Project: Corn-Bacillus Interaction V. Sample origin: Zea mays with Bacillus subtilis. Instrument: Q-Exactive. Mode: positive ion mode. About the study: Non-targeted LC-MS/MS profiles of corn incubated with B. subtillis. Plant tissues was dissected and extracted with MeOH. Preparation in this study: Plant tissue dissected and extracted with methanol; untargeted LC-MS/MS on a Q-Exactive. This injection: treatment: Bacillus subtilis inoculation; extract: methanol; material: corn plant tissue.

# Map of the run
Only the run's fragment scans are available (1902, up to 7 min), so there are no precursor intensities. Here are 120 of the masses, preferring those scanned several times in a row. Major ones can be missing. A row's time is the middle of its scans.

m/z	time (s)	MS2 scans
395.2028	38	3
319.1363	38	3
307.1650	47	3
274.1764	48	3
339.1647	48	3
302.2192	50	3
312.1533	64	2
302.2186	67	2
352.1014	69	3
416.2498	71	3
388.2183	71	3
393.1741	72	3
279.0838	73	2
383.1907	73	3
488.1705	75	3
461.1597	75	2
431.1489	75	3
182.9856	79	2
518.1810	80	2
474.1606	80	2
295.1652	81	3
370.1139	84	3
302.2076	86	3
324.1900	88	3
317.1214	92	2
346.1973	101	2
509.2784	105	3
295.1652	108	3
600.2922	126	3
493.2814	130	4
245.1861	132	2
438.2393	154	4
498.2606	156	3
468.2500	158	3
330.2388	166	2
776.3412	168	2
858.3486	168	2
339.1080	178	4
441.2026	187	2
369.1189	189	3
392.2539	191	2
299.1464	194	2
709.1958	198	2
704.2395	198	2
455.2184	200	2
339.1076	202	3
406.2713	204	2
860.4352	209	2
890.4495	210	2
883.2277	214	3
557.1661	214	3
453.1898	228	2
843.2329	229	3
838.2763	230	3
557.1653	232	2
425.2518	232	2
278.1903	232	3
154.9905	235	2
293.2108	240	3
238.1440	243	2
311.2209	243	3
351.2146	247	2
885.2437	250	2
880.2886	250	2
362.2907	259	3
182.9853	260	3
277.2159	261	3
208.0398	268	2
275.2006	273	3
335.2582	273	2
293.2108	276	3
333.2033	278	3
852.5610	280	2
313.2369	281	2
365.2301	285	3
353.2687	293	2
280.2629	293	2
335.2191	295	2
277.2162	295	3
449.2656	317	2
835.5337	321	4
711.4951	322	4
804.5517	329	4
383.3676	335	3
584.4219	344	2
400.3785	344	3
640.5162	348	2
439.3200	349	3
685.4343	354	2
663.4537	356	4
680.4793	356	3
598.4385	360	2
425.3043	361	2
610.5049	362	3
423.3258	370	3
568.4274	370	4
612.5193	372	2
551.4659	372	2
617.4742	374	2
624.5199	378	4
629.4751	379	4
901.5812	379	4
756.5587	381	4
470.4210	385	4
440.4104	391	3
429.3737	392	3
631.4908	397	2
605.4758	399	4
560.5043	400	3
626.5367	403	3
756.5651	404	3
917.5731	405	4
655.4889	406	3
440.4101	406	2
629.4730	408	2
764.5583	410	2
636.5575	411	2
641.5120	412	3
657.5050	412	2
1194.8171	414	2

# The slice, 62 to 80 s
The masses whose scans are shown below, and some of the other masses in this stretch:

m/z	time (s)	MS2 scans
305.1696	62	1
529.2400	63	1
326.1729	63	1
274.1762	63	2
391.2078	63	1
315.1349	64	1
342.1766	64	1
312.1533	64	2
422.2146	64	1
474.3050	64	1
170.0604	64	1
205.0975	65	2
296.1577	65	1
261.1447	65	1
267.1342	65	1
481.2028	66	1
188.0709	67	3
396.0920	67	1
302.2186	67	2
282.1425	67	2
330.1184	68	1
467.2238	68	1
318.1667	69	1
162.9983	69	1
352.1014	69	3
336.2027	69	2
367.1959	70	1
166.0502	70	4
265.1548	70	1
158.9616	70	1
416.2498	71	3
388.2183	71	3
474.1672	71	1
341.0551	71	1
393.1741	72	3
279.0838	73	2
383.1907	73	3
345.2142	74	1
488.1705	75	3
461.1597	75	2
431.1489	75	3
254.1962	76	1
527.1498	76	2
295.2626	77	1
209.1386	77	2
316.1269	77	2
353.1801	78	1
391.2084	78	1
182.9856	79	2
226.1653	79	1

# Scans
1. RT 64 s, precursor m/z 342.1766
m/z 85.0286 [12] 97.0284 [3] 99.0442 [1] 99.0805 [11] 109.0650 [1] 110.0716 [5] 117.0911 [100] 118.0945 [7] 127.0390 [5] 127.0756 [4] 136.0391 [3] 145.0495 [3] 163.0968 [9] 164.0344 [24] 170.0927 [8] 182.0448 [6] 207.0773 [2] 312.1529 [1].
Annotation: The ion is C13H28NO9+.
Peak assignments: 85.0286 C4H5O2+ | 99.0805 C6H11O+ | 117.0911 C6H13O2+ | 127.0390 C6H7O3+ | 163.0968 C7H15O4+ | 164.0344 C8H6NO3+ | 182.0448 C8H8NO4+

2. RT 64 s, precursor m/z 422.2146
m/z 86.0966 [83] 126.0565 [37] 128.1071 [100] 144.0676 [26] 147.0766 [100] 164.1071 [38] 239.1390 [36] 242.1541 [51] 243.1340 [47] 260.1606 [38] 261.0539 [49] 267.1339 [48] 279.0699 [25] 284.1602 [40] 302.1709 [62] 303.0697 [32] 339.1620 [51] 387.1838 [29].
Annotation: C17H32N3O9+; most likely C17H31N3O9 as [M+H]+. No structure assigned. A better scan would help confirm this.
Peak assignments: 86.0966 C5H12N+ | 128.1071 C7H14NO+ | 144.0676 C9H8N2+• | 147.0766 C5H11N2O3+ | 164.1071 C10H14NO+ | 239.1390 C12H19N2O3+ | 242.1541 C16H20NO+ | 243.1340 C11H19N2O4+ | 260.1606 C11H22N3O4+ | 284.1602 C13H22N3O4+ | 302.1709 C13H24N3O5+

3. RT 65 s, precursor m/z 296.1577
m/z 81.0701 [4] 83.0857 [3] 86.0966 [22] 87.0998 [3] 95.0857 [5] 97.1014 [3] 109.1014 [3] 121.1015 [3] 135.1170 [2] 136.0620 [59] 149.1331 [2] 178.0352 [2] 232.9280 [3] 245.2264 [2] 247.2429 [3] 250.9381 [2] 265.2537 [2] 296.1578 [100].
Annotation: The ion is C12H23N3NaO4+. Another ion of the same compound would help confirm this.

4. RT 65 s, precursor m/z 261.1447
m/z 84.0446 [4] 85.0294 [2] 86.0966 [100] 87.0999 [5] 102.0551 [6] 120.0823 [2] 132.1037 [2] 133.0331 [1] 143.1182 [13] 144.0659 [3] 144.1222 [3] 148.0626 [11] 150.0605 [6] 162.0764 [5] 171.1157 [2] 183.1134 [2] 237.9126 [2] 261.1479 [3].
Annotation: [M+H]+ of C11H20N2O5; a weak lead is 2-[[(2S)-2-aminohexanoyl]amino]pentanedioic acid, CCCCC(N)C(=O)NC(CCC(=O)O)C(=O)O or something close to it.
Peak assignments: 86.0966 C5H12N+ | 102.0551 C4H8NO2+ | 143.1182 C7H15N2O+ | 148.0626 C8H8N2O+• | 162.0764 C6H12NO4+ (C5H9NO lost)

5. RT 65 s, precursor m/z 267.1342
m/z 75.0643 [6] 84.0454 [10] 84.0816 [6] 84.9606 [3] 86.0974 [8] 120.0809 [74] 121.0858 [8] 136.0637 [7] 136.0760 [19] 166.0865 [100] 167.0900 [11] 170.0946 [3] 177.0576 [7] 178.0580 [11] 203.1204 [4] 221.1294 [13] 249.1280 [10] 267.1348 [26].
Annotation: The ion is C13H19N2O4+. Class: Carboxylic acids and derivatives.
Peak assignments: 84.0454 C4H6NO+ | 84.0816 C5H10N+ | 86.0974 C5H12N+ | 120.0809 C8H10N+ | 136.0760 C8H10NO+ | 166.0865 C9H12NO2+ | 221.1294 C12H17N2O2+ (CH2O2 lost) | 267.1348 C13H19N2O4+ (precursor)

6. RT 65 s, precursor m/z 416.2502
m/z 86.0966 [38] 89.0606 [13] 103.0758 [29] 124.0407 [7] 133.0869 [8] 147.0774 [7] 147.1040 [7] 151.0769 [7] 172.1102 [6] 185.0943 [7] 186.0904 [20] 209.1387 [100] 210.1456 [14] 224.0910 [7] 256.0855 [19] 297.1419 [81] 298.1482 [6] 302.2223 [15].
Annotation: By mass alone: 133.0869 C6H13O3+, 103.0758 C5H11O2+, 89.0606 C4H9O2+, 86.0966 C5H12N+.

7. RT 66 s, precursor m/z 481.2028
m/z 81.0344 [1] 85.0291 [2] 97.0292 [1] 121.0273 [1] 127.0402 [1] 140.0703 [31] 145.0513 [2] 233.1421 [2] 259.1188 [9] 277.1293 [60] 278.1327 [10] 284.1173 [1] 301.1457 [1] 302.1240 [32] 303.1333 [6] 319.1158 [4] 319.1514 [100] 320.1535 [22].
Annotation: C19H33N2O12+; most likely C19H29NO12 as [M+NH4]+. No structure assigned. A better scan would help confirm this.
Peak assignments: 140.0703 C7H10NO2+ | 259.1188 C12H19O6+ | 277.1293 C12H21O7+ | 302.1240 C13H20NO7+ | 303.1333 C16H19N2O4+ | 319.1514 C13H23N2O7+

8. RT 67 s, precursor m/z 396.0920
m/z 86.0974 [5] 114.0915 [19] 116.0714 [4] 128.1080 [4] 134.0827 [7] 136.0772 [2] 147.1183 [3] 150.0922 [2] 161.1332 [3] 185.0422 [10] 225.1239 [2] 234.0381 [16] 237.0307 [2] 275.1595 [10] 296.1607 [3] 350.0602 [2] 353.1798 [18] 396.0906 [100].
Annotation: [M+Na]+ of C15H19NO10; a weak lead is DIMBOA + O-Hex, COc1ccc2c(c1)OC(OC1OC(CO)C(O)C(O)C1O)C(=O)N2O or something close to it. A better scan would help confirm this.
Peak assignments: 86.0974 C5H12N+ | 114.0915 C6H12NO+ | 116.0714 C5H10NO2+ | 128.1080 C7H14NO+ | 150.0922 C9H12NO+ | 161.1332 C12H17+ | 185.0422 C6H10NaO5+ | 234.0381 C9H9NNaO5+ | 350.0602 C14H15NaO9+• | 396.0906 C15H19NNaO10+ (precursor)

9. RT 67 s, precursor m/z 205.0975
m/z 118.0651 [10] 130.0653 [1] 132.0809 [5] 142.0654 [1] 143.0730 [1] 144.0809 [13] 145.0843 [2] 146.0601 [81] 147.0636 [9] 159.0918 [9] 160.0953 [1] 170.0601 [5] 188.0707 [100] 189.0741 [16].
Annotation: Tryptophan, C11H12N2O2, [M+H]+, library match (level 2). SMILES NC(Cc1c[nH]c2ccccc12)C(=O)O The spectrum does not separate it from O=C(O)CNCc1c[nH]c2ccccc12.
Peak assignments: 118.0651 C8H8N+ (C3H5NO2 lost) | 130.0653 C9H8N+ (C2H5NO2 lost) | 132.0809 C9H10N+ (C2H3NO2 lost) | 142.0654 C10H8N+ (CH5NO2 lost) | 144.0809 C10H10N+ (CH3NO2 lost) | 146.0601 C9H8NO+ (C2H5NO lost) | 159.0918 C10H11N2+ (CH2O2 lost) | 170.0601 C11H8NO+ (H2O + NH3 lost) | 188.0707 C11H10NO2+ (NH3 lost)

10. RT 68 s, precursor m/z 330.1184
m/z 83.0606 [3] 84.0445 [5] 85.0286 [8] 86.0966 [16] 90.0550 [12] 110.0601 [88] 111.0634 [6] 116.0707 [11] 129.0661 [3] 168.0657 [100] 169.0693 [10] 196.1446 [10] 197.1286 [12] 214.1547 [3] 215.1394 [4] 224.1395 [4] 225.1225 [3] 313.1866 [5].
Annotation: C14H20NO8+; most likely C14H19NO8 as [M+H]+. No structure assigned.
Peak assignments: 84.0445 C4H6NO+ | 85.0286 C4H5O2+ | 86.0966 C5H12N+ | 90.0550 C3H8NO2+ | 110.0601 C6H8NO+ | 116.0707 C5H10NO2+ | 168.0657 C8H10NO3+
Ranked candidates for C14H19NO8 [M+H]+: O=C(CO)Nc1ccccc1OC1OC(CO)C(O)C(O)C1O (in silico) (17%) | O=C(CO)Nc1ccc(OC2OC(CO)C(O)C(O)C2O)cc1 (in silico) (3%) | none of these (80%)

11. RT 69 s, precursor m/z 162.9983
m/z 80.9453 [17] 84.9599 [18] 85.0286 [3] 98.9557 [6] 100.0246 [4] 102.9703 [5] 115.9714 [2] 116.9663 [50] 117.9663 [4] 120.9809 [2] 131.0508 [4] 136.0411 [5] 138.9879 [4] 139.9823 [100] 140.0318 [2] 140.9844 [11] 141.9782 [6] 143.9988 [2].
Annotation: Reads as inorganic or metal-containing ion.

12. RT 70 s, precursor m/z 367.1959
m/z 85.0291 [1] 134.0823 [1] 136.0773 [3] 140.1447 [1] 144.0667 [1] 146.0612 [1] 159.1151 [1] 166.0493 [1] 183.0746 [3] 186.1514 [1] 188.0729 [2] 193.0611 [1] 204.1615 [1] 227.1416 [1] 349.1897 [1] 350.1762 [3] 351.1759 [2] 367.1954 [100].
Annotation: C15H28N4NaO5+; most likely C15H28N4O5 as [M+Na]+. No structure assigned. Another ion of the same compound would help confirm this.
Peak assignments: 85.0291 C4H5O2+ | 144.0667 C7H9N2Na+• | 166.0493 C8H8NO3+ | 183.0746 C6H12N2NaO3+ | 193.0611 C9H9N2O3+ | 204.1615 C13H20N2+• | 351.1759 C15H26N3NaO5+• | 367.1954 C15H28N4NaO5+ (precursor)

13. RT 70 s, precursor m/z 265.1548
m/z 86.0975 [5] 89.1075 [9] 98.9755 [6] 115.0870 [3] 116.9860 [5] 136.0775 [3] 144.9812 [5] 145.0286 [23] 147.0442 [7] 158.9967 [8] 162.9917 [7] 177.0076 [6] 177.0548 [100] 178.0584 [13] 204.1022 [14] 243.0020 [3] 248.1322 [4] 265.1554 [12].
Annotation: Best structure, with high confidence: Feruloylputrescine, COc1cc(C=CC(=O)NCCCCN)ccc1O (C14H20N2O3, [M+H]+). A better scan would help confirm this.
Peak assignments: 89.1075 C4H13N2+ (*NCCCCN) | 145.0286 C9H5O2+ | 147.0442 C9H7O2+ coumaroyl acylium | 177.0548 C10H9O3+ feruloyl acylium | 204.1022 C12H14NO2+ (C2H7NO lost) | 265.1554 C14H21N2O3+ (precursor)
Ranked candidates for C14H20N2O3 [M+H]+: Feruloylputrescine, COc1cc(C=CC(=O)NCCCCN)ccc1O (91%) | none of these (9%)

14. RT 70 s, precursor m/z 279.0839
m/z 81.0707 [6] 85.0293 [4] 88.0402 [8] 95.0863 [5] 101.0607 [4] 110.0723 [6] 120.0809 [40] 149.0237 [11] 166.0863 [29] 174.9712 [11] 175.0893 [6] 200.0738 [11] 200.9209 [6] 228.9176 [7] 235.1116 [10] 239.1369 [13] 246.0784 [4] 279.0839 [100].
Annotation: By mass alone: 120.0809 C8H10N+, 101.0607 C5H9O2+, 95.0863 C7H11+, 88.0402 C3H6NO2+, 85.0293 C4H5O2+, 81.0707 C6H9+.

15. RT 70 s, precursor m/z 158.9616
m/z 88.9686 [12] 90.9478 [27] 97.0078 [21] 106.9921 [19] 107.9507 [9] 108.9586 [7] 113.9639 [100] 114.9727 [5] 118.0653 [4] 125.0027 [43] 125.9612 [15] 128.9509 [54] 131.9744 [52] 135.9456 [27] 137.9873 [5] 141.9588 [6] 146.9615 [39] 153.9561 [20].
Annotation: Reads as salt cluster ion.

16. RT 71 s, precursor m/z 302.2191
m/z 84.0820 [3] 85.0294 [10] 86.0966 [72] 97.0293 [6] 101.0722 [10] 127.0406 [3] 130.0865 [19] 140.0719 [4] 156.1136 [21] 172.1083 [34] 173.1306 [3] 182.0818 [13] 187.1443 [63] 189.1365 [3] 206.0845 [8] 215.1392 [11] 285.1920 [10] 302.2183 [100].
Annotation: Ion formula probably C13H28N5O3+.
Peak assignments: 85.0294 C4H5O2+ | 86.0966 C5H12N+ | 97.0293 C5H5O2+ | 130.0865 C6H12NO2+ | 156.1136 C7H14N3O+ | 172.1083 C7H14N3O2+ | 187.1443 C9H19N2O2+ | 215.1392 C10H19N2O3+ (C3H9N3 lost) | 285.1920 C13H25N4O3+ (NH3 lost) | 302.2183 C13H28N5O3+ (precursor)

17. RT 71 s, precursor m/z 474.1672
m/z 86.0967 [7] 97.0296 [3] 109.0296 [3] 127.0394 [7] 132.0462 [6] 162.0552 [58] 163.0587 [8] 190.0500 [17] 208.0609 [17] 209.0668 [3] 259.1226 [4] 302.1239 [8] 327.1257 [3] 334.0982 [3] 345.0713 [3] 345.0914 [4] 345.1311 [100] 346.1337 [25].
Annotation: By mass alone: 127.0394 C6H7O3+, 86.0967 C5H12N+.

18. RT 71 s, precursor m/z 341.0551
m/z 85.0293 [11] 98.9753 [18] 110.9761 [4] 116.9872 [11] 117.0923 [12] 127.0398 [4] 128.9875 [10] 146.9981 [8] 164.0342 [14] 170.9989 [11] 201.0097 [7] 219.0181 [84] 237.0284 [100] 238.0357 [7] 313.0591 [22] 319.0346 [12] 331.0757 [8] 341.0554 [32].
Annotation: Mass differences fit CO to 313.0591. Formula candidates: C12H13N4O6S+, score 0.51. Top candidate: [M+H]+ of C12H12N4O6S. Assuming C12H13N4O6S+: fragment formulas: 313.0591 C11H13N4O5S+, 238.0357 C10H8NO6+, 237.0284 C5H9N4O5S+, 219.0181 C5H7N4O4S+, 164.0342 C8H6NO3+, 127.0398 C6H7O3+, 98.9753 H3O4S+, 85.0293 C4H5O2+.

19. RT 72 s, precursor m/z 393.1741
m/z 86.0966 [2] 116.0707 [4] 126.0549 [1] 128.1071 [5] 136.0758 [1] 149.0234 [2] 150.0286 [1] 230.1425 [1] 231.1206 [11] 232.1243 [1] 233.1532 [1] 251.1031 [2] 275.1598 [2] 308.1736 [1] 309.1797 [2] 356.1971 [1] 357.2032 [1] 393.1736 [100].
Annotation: Mass differences fit C6H10O5 to 231.1206. By mass alone: 116.0707 C5H10NO2+, 86.0966 C5H12N+.

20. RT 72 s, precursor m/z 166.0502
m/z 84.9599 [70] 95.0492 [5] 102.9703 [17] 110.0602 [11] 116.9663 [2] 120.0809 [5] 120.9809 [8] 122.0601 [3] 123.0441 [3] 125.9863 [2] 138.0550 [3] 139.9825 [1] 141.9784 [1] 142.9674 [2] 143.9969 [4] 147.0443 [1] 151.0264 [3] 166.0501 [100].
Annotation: Probably not a sample metabolite as such: calcium adduct ion, CaC2H12N3O3+.

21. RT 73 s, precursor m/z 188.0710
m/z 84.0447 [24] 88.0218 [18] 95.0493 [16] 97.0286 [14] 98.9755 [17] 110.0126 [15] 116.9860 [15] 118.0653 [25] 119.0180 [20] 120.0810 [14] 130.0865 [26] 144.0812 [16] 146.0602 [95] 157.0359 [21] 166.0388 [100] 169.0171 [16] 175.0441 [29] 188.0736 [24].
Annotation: Elutes with scan 9, and the two masses fit one molecule, C11H12N2O2, as [M+H]+ there and [M+H-NH3]+ here. That would make the ion C11H10NO2+.

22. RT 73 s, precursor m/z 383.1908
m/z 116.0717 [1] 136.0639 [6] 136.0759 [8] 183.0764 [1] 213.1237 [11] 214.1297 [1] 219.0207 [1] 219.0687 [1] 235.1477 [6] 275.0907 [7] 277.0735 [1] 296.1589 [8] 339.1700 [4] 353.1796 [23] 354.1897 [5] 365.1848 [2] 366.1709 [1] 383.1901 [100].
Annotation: C15H28N4NaO6+; most likely C15H28N4O6 as [M+Na]+. No structure assigned.
Peak assignments: 136.0639 C7H8N2O+• | 136.0759 C8H10NO+ | 183.0764 C8H11N2O3+ | 213.1237 C10H17N2O3+ | 296.1589 C12H23N3NaO4+ (C3H5NO2 lost) | 353.1796 C14H26N4NaO5+ (CH2O lost) | 383.1901 C15H28N4NaO6+ (precursor)

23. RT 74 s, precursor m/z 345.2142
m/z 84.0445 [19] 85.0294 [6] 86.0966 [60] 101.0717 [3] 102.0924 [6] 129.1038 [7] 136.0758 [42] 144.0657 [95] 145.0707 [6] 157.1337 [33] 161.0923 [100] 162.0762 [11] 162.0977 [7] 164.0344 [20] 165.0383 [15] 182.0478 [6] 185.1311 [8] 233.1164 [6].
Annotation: Comes out with scan 12, and together they fit one molecule, C15H28N4O5, as [M+Na]+ there and [M+H]+ here. That would make the ion C15H29N4O5+.
Peak assignments: 84.0445 C4H6NO+ | 85.0294 C4H5O2+ | 86.0966 C5H12N+ | 136.0758 C8H10NO+ | 144.0657 C6H10NO3+ | 157.1337 C8H17N2O+ | 161.0923 C6H13N2O3+ | 162.0762 C6H12NO4+ | 164.0344 C8H6NO3+

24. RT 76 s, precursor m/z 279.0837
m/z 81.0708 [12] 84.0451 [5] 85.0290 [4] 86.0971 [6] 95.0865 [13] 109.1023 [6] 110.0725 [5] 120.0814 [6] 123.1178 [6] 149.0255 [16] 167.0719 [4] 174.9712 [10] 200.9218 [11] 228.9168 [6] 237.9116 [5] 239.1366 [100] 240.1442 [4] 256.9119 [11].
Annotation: Ion formula probably C12H16NaO6+. Another ion of the same compound would help confirm this. Some main peaks are unassigned, so the spectrum may be mixed.

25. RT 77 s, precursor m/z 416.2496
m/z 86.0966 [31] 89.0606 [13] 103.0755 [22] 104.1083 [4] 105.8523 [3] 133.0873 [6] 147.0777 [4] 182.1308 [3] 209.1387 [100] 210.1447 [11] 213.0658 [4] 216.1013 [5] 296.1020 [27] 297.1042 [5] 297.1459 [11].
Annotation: By mass alone: 89.0606 C4H9O2+, 86.0966 C5H12N+.

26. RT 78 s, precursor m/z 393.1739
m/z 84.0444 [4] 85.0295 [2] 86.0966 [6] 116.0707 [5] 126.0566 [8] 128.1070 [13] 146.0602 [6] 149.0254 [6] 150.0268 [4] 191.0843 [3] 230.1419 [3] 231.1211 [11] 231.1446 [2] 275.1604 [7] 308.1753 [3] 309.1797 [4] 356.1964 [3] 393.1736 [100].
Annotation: Mass differences fit C6H10O5 to 231.1211. By mass alone: 116.0707 C5H10NO2+, 86.0966 C5H12N+, 84.0444 C4H6NO+.

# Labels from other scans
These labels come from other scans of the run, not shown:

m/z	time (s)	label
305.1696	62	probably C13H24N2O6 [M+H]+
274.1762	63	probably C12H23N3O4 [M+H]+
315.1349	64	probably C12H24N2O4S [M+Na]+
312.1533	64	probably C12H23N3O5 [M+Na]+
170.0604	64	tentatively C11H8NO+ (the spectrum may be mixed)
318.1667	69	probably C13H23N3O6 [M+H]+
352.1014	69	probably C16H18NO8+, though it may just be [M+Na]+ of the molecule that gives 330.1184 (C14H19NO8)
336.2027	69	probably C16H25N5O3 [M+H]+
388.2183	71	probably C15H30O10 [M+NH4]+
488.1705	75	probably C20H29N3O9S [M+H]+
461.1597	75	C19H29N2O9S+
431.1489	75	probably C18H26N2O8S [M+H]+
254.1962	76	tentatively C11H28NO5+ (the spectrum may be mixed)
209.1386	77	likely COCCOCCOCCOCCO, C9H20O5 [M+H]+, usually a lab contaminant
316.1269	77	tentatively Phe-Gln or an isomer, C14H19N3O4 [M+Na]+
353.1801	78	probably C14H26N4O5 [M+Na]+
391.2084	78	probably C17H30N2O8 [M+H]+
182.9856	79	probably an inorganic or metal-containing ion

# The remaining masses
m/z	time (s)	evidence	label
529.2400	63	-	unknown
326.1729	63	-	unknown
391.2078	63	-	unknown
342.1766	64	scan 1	C13H28NO9+
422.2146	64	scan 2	probably C17H31N3O9 [M+H]+
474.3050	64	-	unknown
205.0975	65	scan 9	putatively Tryptophan or an isomer, C11H12N2O2 [M+H]+
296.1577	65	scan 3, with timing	probably [M+Na]+ of the molecule that gives 274.1762 (C12H23N3O4)
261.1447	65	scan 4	tentatively 2-[[(2S)-2-aminohexanoyl]amino]pentanedioic acid or an isomer, C11H20N2O5 [M+H]+
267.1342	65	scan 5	C13H19N2O4+
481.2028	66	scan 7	probably C19H29NO12 [M+NH4]+
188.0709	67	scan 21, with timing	probably [M+H-NH3]+ of the molecule that gives 205.0975 (putatively Tryptophan or an isomer)
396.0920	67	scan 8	tentatively DIMBOA + O-Hex or an isomer, C15H19NO10 [M+Na]+
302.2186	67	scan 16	tentatively C13H28N5O3+
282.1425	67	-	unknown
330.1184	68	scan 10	probably C14H19NO8 [M+H]+
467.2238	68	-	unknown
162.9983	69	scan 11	probably an inorganic or metal-containing ion
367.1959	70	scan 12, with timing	probably [M+Na]+ of the molecule that gives 345.2142 (C15H28N4O5)
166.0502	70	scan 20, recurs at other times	probably a calcium adduct ion (perhaps background, or a peak's tail)
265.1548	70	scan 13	likely Feruloylputrescine, C14H20N2O3 [M+H]+
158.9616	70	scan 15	probably a salt cluster ion
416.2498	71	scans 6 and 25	unknown
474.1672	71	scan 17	unknown
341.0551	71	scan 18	unknown
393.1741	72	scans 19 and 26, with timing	probably [M+Na]+ of the molecule that gives 388.2183 (C15H30O10)
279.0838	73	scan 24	tentatively C12H16NaO6+ (the spectrum may be mixed)
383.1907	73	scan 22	probably C15H28N4O6 [M+Na]+
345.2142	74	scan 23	probably C15H28N4O5 [M+H]+
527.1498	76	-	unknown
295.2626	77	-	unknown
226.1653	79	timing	probably [M+NH4]+ of the molecule that gives 209.1386 (likely COCCOCCOCCOCCO), usually a lab contaminant

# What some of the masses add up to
- At 63 s, 2 masses probably come from one molecule, C12H23N3O4: 274.1762 [M+H]+ and 296.1577 [M+Na]+.
- At 65 s, 2 masses probably come from one molecule, putatively Tryptophan or an isomer (C11H12N2O2): 205.0975 [M+H]+ and 188.0709 [M+H-NH3]+.
- At 71 s, 2 masses probably come from one molecule, C15H30O10: 388.2183 [M+NH4]+ and 393.1741 [M+Na]+.
- At 74 s, 2 masses probably come from one molecule, C15H28N4O5: 345.2142 [M+H]+ and 367.1959 [M+Na]+.
- At 77 s, 2 masses probably come from one molecule, likely COCCOCCOCCOCCO (C9H20O5), usually a lab contaminant: 209.1386 [M+H]+ and 226.1653 [M+NH4]+.